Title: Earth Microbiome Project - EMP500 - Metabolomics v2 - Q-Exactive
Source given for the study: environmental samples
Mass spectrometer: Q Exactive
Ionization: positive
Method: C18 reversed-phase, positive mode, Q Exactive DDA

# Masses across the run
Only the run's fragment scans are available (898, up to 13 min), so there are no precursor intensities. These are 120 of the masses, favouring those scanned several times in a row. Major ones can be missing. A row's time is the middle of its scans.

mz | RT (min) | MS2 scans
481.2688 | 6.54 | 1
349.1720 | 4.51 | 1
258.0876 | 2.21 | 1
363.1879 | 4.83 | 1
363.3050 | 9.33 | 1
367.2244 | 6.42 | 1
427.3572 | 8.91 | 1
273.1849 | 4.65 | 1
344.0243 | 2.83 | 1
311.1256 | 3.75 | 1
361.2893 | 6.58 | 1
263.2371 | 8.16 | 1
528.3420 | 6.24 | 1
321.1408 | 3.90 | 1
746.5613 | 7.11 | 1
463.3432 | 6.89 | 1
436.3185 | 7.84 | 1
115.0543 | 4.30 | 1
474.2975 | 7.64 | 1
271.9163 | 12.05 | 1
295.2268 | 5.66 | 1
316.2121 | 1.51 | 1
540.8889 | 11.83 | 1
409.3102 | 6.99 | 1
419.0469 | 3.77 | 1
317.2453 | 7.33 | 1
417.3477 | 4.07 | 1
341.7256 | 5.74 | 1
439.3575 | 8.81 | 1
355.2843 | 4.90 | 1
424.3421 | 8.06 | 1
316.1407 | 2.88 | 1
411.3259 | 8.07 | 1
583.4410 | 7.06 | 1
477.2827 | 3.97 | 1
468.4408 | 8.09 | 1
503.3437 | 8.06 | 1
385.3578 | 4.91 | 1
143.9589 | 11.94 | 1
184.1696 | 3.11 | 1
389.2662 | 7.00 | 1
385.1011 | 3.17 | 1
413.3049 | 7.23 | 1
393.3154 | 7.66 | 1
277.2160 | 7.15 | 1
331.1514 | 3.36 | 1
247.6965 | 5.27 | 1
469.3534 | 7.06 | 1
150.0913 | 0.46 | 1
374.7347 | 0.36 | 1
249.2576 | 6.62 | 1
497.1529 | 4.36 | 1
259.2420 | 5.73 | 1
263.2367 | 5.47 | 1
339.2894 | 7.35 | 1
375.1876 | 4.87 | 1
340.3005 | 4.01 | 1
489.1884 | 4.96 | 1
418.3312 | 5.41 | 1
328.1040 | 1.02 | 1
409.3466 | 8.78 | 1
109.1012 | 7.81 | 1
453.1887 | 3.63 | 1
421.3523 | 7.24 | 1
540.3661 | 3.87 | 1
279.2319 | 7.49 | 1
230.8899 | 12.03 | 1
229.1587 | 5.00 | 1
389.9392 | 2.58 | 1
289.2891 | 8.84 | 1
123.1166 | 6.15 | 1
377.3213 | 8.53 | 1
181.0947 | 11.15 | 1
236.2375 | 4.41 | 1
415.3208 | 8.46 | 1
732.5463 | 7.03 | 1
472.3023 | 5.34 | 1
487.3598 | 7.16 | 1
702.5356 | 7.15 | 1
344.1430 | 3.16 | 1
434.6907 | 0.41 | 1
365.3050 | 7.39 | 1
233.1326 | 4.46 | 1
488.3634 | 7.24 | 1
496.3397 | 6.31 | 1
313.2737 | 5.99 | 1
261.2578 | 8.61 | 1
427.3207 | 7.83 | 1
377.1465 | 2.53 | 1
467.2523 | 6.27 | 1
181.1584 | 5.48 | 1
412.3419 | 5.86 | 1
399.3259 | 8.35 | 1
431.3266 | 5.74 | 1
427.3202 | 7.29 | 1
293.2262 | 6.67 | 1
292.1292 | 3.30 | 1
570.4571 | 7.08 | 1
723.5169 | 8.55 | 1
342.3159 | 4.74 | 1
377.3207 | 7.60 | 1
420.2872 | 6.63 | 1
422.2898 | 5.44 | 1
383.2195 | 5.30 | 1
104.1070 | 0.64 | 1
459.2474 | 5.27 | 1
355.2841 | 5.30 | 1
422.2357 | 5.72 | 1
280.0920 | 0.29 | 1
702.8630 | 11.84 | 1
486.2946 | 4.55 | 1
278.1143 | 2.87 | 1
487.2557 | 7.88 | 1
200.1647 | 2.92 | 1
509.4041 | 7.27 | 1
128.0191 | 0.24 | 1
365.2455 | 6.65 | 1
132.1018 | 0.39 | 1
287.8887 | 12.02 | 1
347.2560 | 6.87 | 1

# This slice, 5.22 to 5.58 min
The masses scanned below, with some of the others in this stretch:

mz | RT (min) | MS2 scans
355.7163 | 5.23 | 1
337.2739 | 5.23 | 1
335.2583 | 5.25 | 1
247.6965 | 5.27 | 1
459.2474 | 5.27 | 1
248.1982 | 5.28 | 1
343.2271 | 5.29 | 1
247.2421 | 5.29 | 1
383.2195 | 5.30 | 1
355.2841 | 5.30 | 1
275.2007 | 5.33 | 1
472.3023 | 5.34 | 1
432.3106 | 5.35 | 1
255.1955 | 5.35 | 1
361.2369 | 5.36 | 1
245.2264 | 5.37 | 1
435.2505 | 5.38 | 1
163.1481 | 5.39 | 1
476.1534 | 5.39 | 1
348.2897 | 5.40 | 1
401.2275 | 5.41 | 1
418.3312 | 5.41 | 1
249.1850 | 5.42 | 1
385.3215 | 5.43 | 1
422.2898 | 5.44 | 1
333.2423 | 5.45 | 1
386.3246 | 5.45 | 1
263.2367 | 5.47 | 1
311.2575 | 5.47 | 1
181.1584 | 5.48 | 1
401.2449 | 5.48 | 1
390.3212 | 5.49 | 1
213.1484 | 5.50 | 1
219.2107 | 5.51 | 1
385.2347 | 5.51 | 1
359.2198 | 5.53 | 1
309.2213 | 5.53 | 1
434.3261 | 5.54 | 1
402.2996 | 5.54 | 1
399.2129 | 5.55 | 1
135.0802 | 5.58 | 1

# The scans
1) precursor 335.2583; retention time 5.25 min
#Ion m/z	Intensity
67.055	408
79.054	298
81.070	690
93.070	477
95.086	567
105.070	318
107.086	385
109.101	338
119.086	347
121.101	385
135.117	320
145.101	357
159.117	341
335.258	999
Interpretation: Ion formula C21H35O3+; adduct and structure open. Estimated probability 1.00.
Peak formulas, by exact mass: 67.055 C5H7+; 79.054 C6H7+; 81.070 C6H9+; 93.070 C7H9+; 95.086 C7H11+; 105.070 C8H9+; 107.086 C8H11+; 109.101 C8H13+; 119.086 C9H11+; 135.117 C10H15+; 145.101 C11H13+ (C10H22O3 lost); 159.117 C12H15+ (C9H20O3 lost); 335.258 C21H35O3+ (precursor)

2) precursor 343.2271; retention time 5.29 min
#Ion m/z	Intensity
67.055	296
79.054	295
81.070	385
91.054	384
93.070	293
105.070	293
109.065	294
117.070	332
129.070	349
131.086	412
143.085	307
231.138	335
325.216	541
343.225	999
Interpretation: Ion formula C22H31O3+; adduct and structure open. Estimated probability 1.00.
Peak formulas, by exact mass: 67.055 C5H7+; 79.054 C6H7+; 81.070 C6H9+; 91.054 C7H7+; 93.070 C7H9+; 105.070 C8H9+; 109.065 C7H9O+; 117.070 C9H9+; 129.070 C10H9+; 131.086 C10H11+; 143.085 C11H11+; 231.138 C15H19O2+ (C7H12O lost); 325.216 C22H29O2+ (H2O lost); 343.225 C22H31O3+ (precursor)

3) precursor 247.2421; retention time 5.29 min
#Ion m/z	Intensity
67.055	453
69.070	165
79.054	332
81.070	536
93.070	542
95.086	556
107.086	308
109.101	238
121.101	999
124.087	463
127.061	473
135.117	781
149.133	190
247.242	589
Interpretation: Ion formula C18H31+; adduct and structure open. Estimated probability 1.00.
Peak formulas, by exact mass: 67.055 C5H7+ (C13H24 lost); 69.070 C5H9+ (C13H22 lost); 79.054 C6H7+ (C12H24 lost); 81.070 C6H9+ (C12H22 lost); 93.070 C7H9+ (C11H22 lost); 95.086 C7H11+ (C11H20 lost); 107.086 C8H11+ (C10H20 lost); 109.101 C8H13+ (C10H18 lost); 135.117 C10H15+ (C8H16 lost); 149.133 C11H17+ (C7H14 lost); 247.242 C18H31+ (precursor)

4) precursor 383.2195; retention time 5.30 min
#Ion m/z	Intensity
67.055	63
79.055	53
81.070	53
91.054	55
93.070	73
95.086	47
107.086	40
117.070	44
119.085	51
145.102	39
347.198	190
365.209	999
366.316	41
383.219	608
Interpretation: Tentatively Iloprost, CC#CCC(C)C(O)C=CC1C(O)CC2CC(=CCCCC(=O)O)CC21 (C22H32O4, [M+Na]+). Estimated probability 0.64.
Peak formulas, by exact mass: 67.055 C5H7+; 79.055 C6H7+; 81.070 C6H9+; 91.054 C7H7+; 93.070 C7H9+; 95.086 C7H11+; 107.086 C8H11+; 117.070 C9H9+; 119.085 C9H11+; 365.209 C22H30NaO3+ (H2O lost); 383.219 C22H32NaO4+ (precursor)
Candidates for C22H32O4 [M+Na]+, with the chance of each: Iloprost, CC#CCC(C)C(O)C=CC1C(O)CC2CC(=CCCCC(=O)O)CC21: 0.64; O=C(O)CCCC=C1CC2CC(O)C(C#CC(O)C3CCCCC3)C2C1: 0.11; CC#CCC(C)CC=C(O)C1C(O)CC2C=C(CCCCC(=O)O)CC21: 0.04; O=C(O)CCCC=C1CC2C1CCC(O)C2C#CCC1(O)CCCCC1: 0.04; none of these: 0.17

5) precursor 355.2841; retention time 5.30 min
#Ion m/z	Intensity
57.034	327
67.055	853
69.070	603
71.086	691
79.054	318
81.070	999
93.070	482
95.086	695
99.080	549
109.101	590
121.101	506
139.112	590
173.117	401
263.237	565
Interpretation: Likely formula C21H38O4 ([M+H]+, ion C21H39O4+). Estimated probability 0.92.
Peak formulas, by exact mass: 57.034 C3H5O+; 67.055 C5H7+; 69.070 C5H9+; 71.086 C5H11+; 79.054 C6H7+; 81.070 C6H9+; 93.070 C7H9+; 95.086 C7H11+; 99.080 C6H11O+; 109.101 C8H13+; 139.112 C9H15O+; 173.117 C9H17O3+ (C12H22O lost); 263.237 C18H31O+ (C3H8O3 lost)

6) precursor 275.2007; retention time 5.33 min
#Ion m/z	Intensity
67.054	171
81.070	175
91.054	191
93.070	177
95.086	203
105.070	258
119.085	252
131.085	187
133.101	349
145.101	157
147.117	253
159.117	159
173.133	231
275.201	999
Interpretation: Ion formula C18H27O2+; adduct and structure open. Estimated probability 1.00. Class: Fatty Acyls.
Peak formulas, by exact mass: 67.054 C5H7+; 81.070 C6H9+ (C12H18O2 lost); 91.054 C7H7+ (C11H20O2 lost); 93.070 C7H9+ (C11H18O2 lost); 95.086 C7H11+ (C11H16O2 lost); 105.070 C8H9+ (C10H18O2 lost); 119.085 C9H11+ (C9H16O2 lost); 131.085 C10H11+ (C8H16O2 lost); 133.101 C10H13+ (C8H14O2 lost); 145.101 C11H13+ (C7H14O2 lost); 147.117 C11H15+ (C7H12O2 lost); 159.117 C12H15+ (C6H12O2 lost); 173.133 C13H17+ (C5H10O2 lost); 275.201 C18H27O2+ (precursor)

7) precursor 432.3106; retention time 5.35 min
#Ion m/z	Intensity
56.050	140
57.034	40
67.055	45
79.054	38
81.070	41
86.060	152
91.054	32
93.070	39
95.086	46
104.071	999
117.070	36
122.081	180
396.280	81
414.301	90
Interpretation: Ion formula C26H42NO4+; adduct and structure open. Estimated probability 1.00.
Peak formulas, by exact mass: 56.050 C3H6N+; 57.034 C3H5O+; 67.055 C5H7+; 81.070 C6H9+; 86.060 C4H8NO+; 95.086 C7H11+; 104.071 C4H10NO2+; 122.081 C4H12NO3+; 414.301 C26H40NO3+ (H2O lost)

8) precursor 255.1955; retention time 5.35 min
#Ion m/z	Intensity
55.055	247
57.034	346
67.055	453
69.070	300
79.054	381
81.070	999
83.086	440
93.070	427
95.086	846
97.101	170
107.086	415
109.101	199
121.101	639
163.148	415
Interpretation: Tentatively 14-methoxy-14-oxotetradecanoic acid, COC(=O)CCCCCCCCCCCCC(=O)O or a related isomer (C15H28O4, [M+H-H2O]+). Estimated probability 0.51.
Peak formulas, by exact mass: 55.055 C4H7+; 57.034 C3H5O+ (C12H22O2 lost); 67.055 C5H7+ (C10H20O3 lost); 69.070 C5H9+ (C10H18O3 lost); 79.054 C6H7+ (C9H20O3 lost); 81.070 C6H9+ (C9H18O3 lost); 83.086 C6H11+ (C9H16O3 lost); 93.070 C7H9+ (C8H18O3 lost); 95.086 C7H11+ (C8H16O3 lost); 97.101 C7H13+ (C8H14O3 lost); 107.086 C8H11+ (C7H16O3 lost); 109.101 C8H13+ (C7H14O3 lost); 163.148 C12H19+ (C3H8O3 lost)
Candidates for C15H28O4 [M+H-H2O]+, with the chance of each: 14-methoxy-14-oxotetradecanoic acid, COC(=O)CCCCCCCCCCCCC(=O)O: 0.24; none of these: 0.76

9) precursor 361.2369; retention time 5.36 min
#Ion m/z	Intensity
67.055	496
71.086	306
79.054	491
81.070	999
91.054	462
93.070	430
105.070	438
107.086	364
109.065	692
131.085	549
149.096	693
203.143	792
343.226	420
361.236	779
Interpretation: Comes out with scan 4, and together they fit one molecule, C22H32O4, as [M+Na]+ there and [M+H]+ here. The ion is then C22H33O4+.
Peak formulas, by exact mass: 67.055 C5H7+; 71.086 C5H11+; 79.054 C6H7+; 81.070 C6H9+; 91.054 C7H7+; 93.070 C7H9+; 105.070 C8H9+; 107.086 C8H11+; 109.065 C7H9O+; 131.085 C10H11+; 149.096 C10H13O+; 203.143 C14H19O+ (C8H14O3 lost); 343.226 C22H31O3+ (H2O lost); 361.236 C22H33O4+ (precursor)

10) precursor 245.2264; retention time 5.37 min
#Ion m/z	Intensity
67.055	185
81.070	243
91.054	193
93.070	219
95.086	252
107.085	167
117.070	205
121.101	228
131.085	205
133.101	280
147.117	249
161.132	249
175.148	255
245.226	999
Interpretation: Ion formula C18H29+; adduct and structure open. Estimated probability 1.00.
Peak formulas, by exact mass: 67.055 C5H7+ (C13H22 lost); 81.070 C6H9+ (C12H20 lost); 91.054 C7H7+ (C11H22 lost); 93.070 C7H9+ (C11H20 lost); 95.086 C7H11+ (C11H18 lost); 107.085 C8H11+ (C10H18 lost); 117.070 C9H9+ (C9H20 lost); 131.085 C10H11+ (C8H18 lost); 133.101 C10H13+ (C8H16 lost); 147.117 C11H15+ (C7H14 lost); 161.132 C12H17+ (C6H12 lost); 175.148 C13H19+ (C5H10 lost); 245.226 C18H29+ (precursor)

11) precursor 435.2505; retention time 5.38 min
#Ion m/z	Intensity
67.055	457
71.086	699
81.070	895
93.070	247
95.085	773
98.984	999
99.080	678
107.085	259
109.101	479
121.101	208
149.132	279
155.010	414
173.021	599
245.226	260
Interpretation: Likely formula C21H39O7P ([M+H]+, ion C21H40O7P+). Estimated probability 0.92. Class: Glycerophospholipids.
Peak formulas, by exact mass: 67.055 C5H7+; 71.086 C5H11+; 81.070 C6H9+; 93.070 C7H9+; 95.085 C7H11+; 98.984 H4O4P+; 99.080 C6H11O+; 107.085 C8H11+; 109.101 C8H13+; 149.132 C11H17+; 155.010 C3H8O5P+; 173.021 C3H10O6P+; 245.226 C18H29+

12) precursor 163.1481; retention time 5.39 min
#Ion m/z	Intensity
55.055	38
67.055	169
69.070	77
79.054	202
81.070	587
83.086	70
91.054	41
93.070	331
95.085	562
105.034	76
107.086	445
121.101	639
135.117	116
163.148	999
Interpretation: Ion formula C12H19+; adduct and structure open. Estimated probability 1.00.
Peak formulas, by exact mass: 55.055 C4H7+ (C8H12 lost); 67.055 C5H7+ (C7H12 lost); 69.070 C5H9+ (C7H10 lost); 79.054 C6H7+ (C6H12 lost); 81.070 C6H9+ (C6H10 lost); 83.086 C6H11+ (C6H8 lost); 91.054 C7H7+ (C5H12 lost); 93.070 C7H9+ (C5H10 lost); 95.085 C7H11+ (C5H8 lost); 107.086 C8H11+ (C4H8 lost); 135.117 C10H15+ (C2H4 lost); 163.148 C12H19+ (precursor)

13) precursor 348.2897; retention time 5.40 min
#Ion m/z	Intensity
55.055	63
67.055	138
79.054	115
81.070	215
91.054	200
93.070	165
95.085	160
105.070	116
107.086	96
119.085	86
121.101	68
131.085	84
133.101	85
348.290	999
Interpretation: Ion formula C22H38NO2+; adduct and structure open. Estimated probability 1.00.
Peak formulas, by exact mass: 55.055 C4H7+; 67.055 C5H7+; 79.054 C6H7+; 81.070 C6H9+; 91.054 C7H7+; 93.070 C7H9+; 95.085 C7H11+; 105.070 C8H9+; 107.086 C8H11+; 119.085 C9H11+; 131.085 C10H11+; 133.101 C10H13+; 348.290 C22H38NO2+ (precursor)

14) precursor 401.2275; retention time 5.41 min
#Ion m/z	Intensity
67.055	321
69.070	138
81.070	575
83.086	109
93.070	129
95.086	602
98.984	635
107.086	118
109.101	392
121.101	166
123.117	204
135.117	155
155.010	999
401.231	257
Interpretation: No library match. Formula: undetermined. Low-mass fragments fit 135.117 C10H15+, 123.117 C9H15+, 109.101 C8H13+, 107.086 C8H11+, 95.086 C7H11+, 93.070 C7H9+, 83.086 C6H11+, 81.070 C6H9+, 69.070 C5H9+, 67.055 C5H7+.

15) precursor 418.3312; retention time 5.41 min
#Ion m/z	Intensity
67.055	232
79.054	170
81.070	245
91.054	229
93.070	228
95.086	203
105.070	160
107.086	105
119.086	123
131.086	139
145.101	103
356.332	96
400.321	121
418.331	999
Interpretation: Ion formula C26H44NO3+; adduct and structure open. Estimated probability 0.99.
Peak formulas, by exact mass: 67.055 C5H7+; 79.054 C6H7+; 81.070 C6H9+; 91.054 C7H7+; 93.070 C7H9+; 95.086 C7H11+; 105.070 C8H9+; 107.086 C8H11+; 119.086 C9H11+; 131.086 C10H11+; 145.101 C11H13+; 356.332 C25H42N+ (CH2O3 lost); 400.321 C26H42NO2+ (H2O lost); 418.331 C26H44NO3+ (precursor)

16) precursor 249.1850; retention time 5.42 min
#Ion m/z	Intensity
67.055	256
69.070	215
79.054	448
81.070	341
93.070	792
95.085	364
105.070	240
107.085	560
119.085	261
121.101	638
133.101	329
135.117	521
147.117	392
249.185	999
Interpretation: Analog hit: FA 18:3;O | [M+H-H2O]+ | delta -28.0313 | -C2H4. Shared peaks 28, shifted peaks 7. That gives C16H25O2+. The formula is firmer than the structure.
Peak formulas, by exact mass: 67.055 C5H7+ (C11H18O2 lost); 69.070 C5H9+ (C11H16O2 lost); 79.054 C6H7+ (C10H18O2 lost); 81.070 C6H9+ (C10H16O2 lost); 93.070 C7H9+ (C9H16O2 lost); 95.085 C7H11+ (C9H14O2 lost); 105.070 C8H9+ (C8H16O2 lost); 107.085 C8H11+ (C8H14O2 lost); 119.085 C9H11+ (C7H14O2 lost); 133.101 C10H13+ (C6H12O2 lost); 135.117 C10H15+ (C6H10O2 lost); 147.117 C11H15+ (C5H10O2 lost); 249.185 C16H25O2+ (precursor)

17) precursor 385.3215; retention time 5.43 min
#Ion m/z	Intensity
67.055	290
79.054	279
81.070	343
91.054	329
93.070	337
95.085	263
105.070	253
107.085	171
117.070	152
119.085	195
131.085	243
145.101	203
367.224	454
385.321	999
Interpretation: Best ion formula, uncertain: C25H41N2O+. Another ion of the same compound would help confirm this. Estimated probability 0.75.
Peak formulas, by exact mass: 67.055 C5H7+; 79.054 C6H7+; 81.070 C6H9+; 91.054 C7H7+; 93.070 C7H9+; 95.085 C7H11+; 105.070 C8H9+; 107.085 C8H11+; 117.070 C9H9+; 119.085 C9H11+; 131.085 C10H11+; 145.101 C11H13+; 385.321 C25H41N2O+ (precursor)

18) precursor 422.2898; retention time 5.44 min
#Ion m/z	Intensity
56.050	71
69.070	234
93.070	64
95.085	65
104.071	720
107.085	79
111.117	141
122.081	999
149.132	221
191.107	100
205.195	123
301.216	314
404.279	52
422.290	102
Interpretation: Ion formula C24H40NO5+; adduct and structure open. Estimated probability 0.91.
Peak formulas, by exact mass: 56.050 C3H6N+; 69.070 C5H9+; 93.070 C7H9+; 95.085 C7H11+; 104.071 C4H10NO2+; 107.085 C8H11+; 111.117 C8H15+; 122.081 C4H12NO3+; 149.132 C11H17+; 191.107 C12H15O2+; 205.195 C15H25+; 301.216 C20H29O2+ (C4H11NO3 lost); 404.279 C24H38NO4+ (H2O lost); 422.290 C24H40NO5+ (precursor)

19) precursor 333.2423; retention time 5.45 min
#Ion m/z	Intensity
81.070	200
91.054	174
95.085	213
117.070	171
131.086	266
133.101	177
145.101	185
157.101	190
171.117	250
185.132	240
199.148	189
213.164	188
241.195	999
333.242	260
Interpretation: Ion formula C21H33O3+; adduct and structure open. Estimated probability 0.99.
Peak formulas, by exact mass: 81.070 C6H9+; 91.054 C7H7+; 95.085 C7H11+; 117.070 C9H9+; 131.086 C10H11+; 133.101 C10H13+; 145.101 C11H13+ (C10H20O3 lost); 157.101 C12H13+ (C9H20O3 lost); 171.117 C13H15+ (C8H18O3 lost); 185.132 C14H17+ (C7H16O3 lost); 199.148 C15H19+ (C6H14O3 lost); 213.164 C16H21+ (C5H12O3 lost); 241.195 C18H25+ (C3H8O3 lost); 333.242 C21H33O3+ (precursor)

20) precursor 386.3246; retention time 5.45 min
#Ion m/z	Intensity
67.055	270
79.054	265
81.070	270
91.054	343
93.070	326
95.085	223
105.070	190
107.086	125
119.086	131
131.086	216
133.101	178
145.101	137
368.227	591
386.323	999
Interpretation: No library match. Formula: undetermined. Low-mass fragments fit 145.101 C11H13+, 133.101 C10H13+, 131.086 C10H11+, 119.086 C9H11+, 107.086 C8H11+, 105.070 C8H9+, 95.085 C7H11+, 93.070 C7H9+, 91.054 C7H7+, 81.070 C6H9+, 79.054 C6H7+, 67.055 C5H7+. Often a marker: 91.054 (benzyl or tropylium); isomers are possible.

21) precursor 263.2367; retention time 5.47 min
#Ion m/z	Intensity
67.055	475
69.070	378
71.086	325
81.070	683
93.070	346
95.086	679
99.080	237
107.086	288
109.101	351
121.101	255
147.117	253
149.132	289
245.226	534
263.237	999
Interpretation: Ion formula C18H31O+; adduct and structure open. Estimated probability 1.00. Class: Fatty Acyls.
Peak formulas, by exact mass: 67.055 C5H7+ (C13H24O lost); 69.070 C5H9+ (C13H22O lost); 71.086 C5H11+ (C13H20O lost); 81.070 C6H9+ (C12H22O lost); 93.070 C7H9+ (C11H22O lost); 95.086 C7H11+ (C11H20O lost); 99.080 C6H11O+ (C12H20 lost); 107.086 C8H11+ (C10H20O lost); 109.101 C8H13+ (C10H18O lost); 147.117 C11H15+ (C7H16O lost); 149.132 C11H17+ (C7H14O lost); 245.226 C18H29+ (H2O lost); 263.237 C18H31O+ (precursor)

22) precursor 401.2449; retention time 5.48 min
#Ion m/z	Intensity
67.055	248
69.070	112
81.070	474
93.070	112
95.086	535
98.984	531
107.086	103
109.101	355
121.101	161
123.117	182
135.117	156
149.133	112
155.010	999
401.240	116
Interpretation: Likely formula C21H37O5P ([M+H]+, ion C21H38O5P+). Estimated probability 0.74.
Peak formulas, by exact mass: 67.055 C5H7+; 69.070 C5H9+; 81.070 C6H9+; 93.070 C7H9+; 95.086 C7H11+; 98.984 H4O4P+; 107.086 C8H11+; 109.101 C8H13+; 123.117 C9H15+; 135.117 C10H15+; 149.133 C11H17+; 155.010 C3H8O5P+
Candidates for C21H37O5P [M+H]+, with the chance of each: CCC=CCC=CCC=CCCCCCCCCOCC1COP(=O)(O)O1 (in silico): 0.16; none of these: 0.84

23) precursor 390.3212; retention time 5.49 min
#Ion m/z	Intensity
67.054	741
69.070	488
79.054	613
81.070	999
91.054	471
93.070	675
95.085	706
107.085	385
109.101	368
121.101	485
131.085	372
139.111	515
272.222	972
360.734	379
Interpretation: Best ion formula, uncertain: C21H44NO5+. Estimated probability 0.52.
Peak formulas, by exact mass: 67.054 C5H7+; 69.070 C5H9+; 79.054 C6H7+; 81.070 C6H9+; 91.054 C7H7+; 93.070 C7H9+; 95.085 C7H11+; 107.085 C8H11+; 109.101 C8H13+; 131.085 C10H11+; 139.111 C9H15O+; 272.222 C15H30NO3+ (C6H14O2 lost)

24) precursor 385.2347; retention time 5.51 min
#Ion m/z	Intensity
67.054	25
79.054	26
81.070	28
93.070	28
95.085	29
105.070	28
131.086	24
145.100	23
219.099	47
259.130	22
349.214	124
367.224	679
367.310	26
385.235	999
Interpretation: Likely formula C22H34O4 ([M+Na]+, ion C22H34NaO4+). Estimated probability 0.88.
Peak formulas, by exact mass: 81.070 C6H9+; 93.070 C7H9+; 95.085 C7H11+; 105.070 C8H9+; 219.099 C11H16NaO3+ (C11H18O lost); 367.224 C22H32NaO3+ (H2O lost); 385.235 C22H34NaO4+ (precursor)

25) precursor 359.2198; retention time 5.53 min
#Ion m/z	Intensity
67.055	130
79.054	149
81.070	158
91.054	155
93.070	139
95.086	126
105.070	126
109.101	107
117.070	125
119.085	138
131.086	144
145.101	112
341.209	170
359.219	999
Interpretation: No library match. Ranked ion formulas (unconfirmed): C20H32NaO4+ 0.20. Losses from the precursor: H2O to 341.209. Low-mass fragments fit 145.101 C11H13+, 131.086 C10H11+, 119.085 C9H11+, 117.070 C9H9+, 109.101 C8H13+, 105.070 C8H9+, 95.086 C7H11+, 93.070 C7H9+, 91.054 C7H7+, 81.070 C6H9+, 79.054 C6H7+, 67.055 C5H7+. Often a marker: 91.054 (benzyl or tropylium); isomers are possible.

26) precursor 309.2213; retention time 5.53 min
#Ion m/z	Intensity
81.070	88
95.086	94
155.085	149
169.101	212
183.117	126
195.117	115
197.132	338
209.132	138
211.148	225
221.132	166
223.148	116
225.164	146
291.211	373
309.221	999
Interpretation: Ion formula C22H29O+; adduct and structure open. Estimated probability 0.92.
Peak formulas, by exact mass: 81.070 C6H9+; 95.086 C7H11+; 155.085 C12H11+ (C10H18O lost); 169.101 C13H13+ (C9H16O lost); 183.117 C14H15+ (C8H14O lost); 195.117 C15H15+ (C7H14O lost); 197.132 C15H17+ (C7H12O lost); 209.132 C16H17+ (C6H12O lost); 211.148 C16H19+ (C6H10O lost); 221.132 C17H17+ (C5H12O lost); 223.148 C17H19+ (C5H10O lost); 225.164 C17H21+ (C5H8O lost); 291.211 C22H27+ (H2O lost); 309.221 C22H29O+ (precursor)

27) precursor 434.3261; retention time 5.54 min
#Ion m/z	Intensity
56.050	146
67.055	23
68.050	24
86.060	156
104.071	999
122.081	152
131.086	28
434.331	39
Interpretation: Ion formula C26H44NO4+; adduct and structure open. Estimated probability 1.00.
Peak formulas, by exact mass: 56.050 C3H6N+; 86.060 C4H8NO+; 104.071 C4H10NO2+; 122.081 C4H12NO3+; 434.331 C26H44NO4+ (precursor)

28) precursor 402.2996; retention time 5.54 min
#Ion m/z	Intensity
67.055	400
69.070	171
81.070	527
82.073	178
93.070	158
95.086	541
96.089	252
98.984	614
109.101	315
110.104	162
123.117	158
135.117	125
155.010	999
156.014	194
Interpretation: Best ion formula, uncertain: C25H40NO3+. Estimated probability 0.53.
Peak formulas, by exact mass: 67.055 C5H7+; 69.070 C5H9+; 81.070 C6H9+; 93.070 C7H9+; 95.086 C7H11+; 109.101 C8H13+; 123.117 C9H15+; 135.117 C10H15+

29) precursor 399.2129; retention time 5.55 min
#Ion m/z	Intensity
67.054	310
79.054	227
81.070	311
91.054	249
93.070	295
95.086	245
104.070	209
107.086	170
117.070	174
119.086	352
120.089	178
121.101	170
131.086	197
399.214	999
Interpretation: Likely formula C22H32O5 ([M+Na]+, ion C22H32NaO5+). Estimated probability 0.88.
Peak formulas, by exact mass: 67.054 C5H7+; 79.054 C6H7+; 81.070 C6H9+; 91.054 C7H7+; 93.070 C7H9+; 95.086 C7H11+; 107.086 C8H11+; 117.070 C9H9+; 119.086 C9H11+; 131.086 C10H11+; 399.214 C22H32NaO5+ (precursor)

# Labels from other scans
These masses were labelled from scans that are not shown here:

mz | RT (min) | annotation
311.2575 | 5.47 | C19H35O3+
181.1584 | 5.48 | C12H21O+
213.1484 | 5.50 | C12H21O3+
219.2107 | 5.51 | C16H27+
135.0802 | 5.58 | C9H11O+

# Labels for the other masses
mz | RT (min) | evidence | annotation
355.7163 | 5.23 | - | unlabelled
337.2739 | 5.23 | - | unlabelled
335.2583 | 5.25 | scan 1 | C21H35O3+
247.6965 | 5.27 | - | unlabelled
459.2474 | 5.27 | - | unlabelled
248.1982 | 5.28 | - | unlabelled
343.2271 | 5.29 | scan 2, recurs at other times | C22H31O3+ (perhaps background, or a peak's tail)
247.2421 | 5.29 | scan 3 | C18H31+
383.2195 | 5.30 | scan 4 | tentatively Iloprost, C22H32O4 [M+Na]+
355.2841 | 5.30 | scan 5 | probably C21H38O4 [M+H]+
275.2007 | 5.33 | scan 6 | C18H27O2+
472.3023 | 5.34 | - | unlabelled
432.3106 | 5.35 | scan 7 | C26H42NO4+
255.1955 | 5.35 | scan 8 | tentatively 14-methoxy-14-oxotetradecanoic acid or an isomer, C15H28O4 [M+H-H2O]+
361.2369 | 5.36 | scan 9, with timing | probably [M+H]+ of the molecule that gives 383.2195 (tentatively Iloprost)
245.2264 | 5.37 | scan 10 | C18H29+
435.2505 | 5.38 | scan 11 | probably C21H39O7P [M+H]+
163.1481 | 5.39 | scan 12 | C12H19+
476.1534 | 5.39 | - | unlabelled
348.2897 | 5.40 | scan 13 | C22H38NO2+
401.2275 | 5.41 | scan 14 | unlabelled
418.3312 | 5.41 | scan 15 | C26H44NO3+
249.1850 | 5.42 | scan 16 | C16H25O2+
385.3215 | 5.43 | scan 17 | tentatively C25H41N2O+
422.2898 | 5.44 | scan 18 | C24H40NO5+
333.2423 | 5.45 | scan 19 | C21H33O3+
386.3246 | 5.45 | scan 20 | unlabelled
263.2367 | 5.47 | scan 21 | C18H31O+
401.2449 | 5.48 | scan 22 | probably C21H37O5P [M+H]+
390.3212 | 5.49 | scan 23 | tentatively C21H44NO5+
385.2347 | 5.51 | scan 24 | probably C22H34O4 [M+Na]+
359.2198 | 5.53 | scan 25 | unlabelled
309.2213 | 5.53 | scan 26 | C22H29O+
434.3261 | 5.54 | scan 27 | C26H44NO4+
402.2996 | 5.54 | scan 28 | tentatively C25H40NO3+
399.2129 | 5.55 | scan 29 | probably C22H32O5 [M+Na]+

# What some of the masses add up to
- At 5.30 min, 2 masses probably come from one molecule, tentatively Iloprost (C22H32O4): 383.2195 [M+Na]+ and 361.2369 [M+H]+.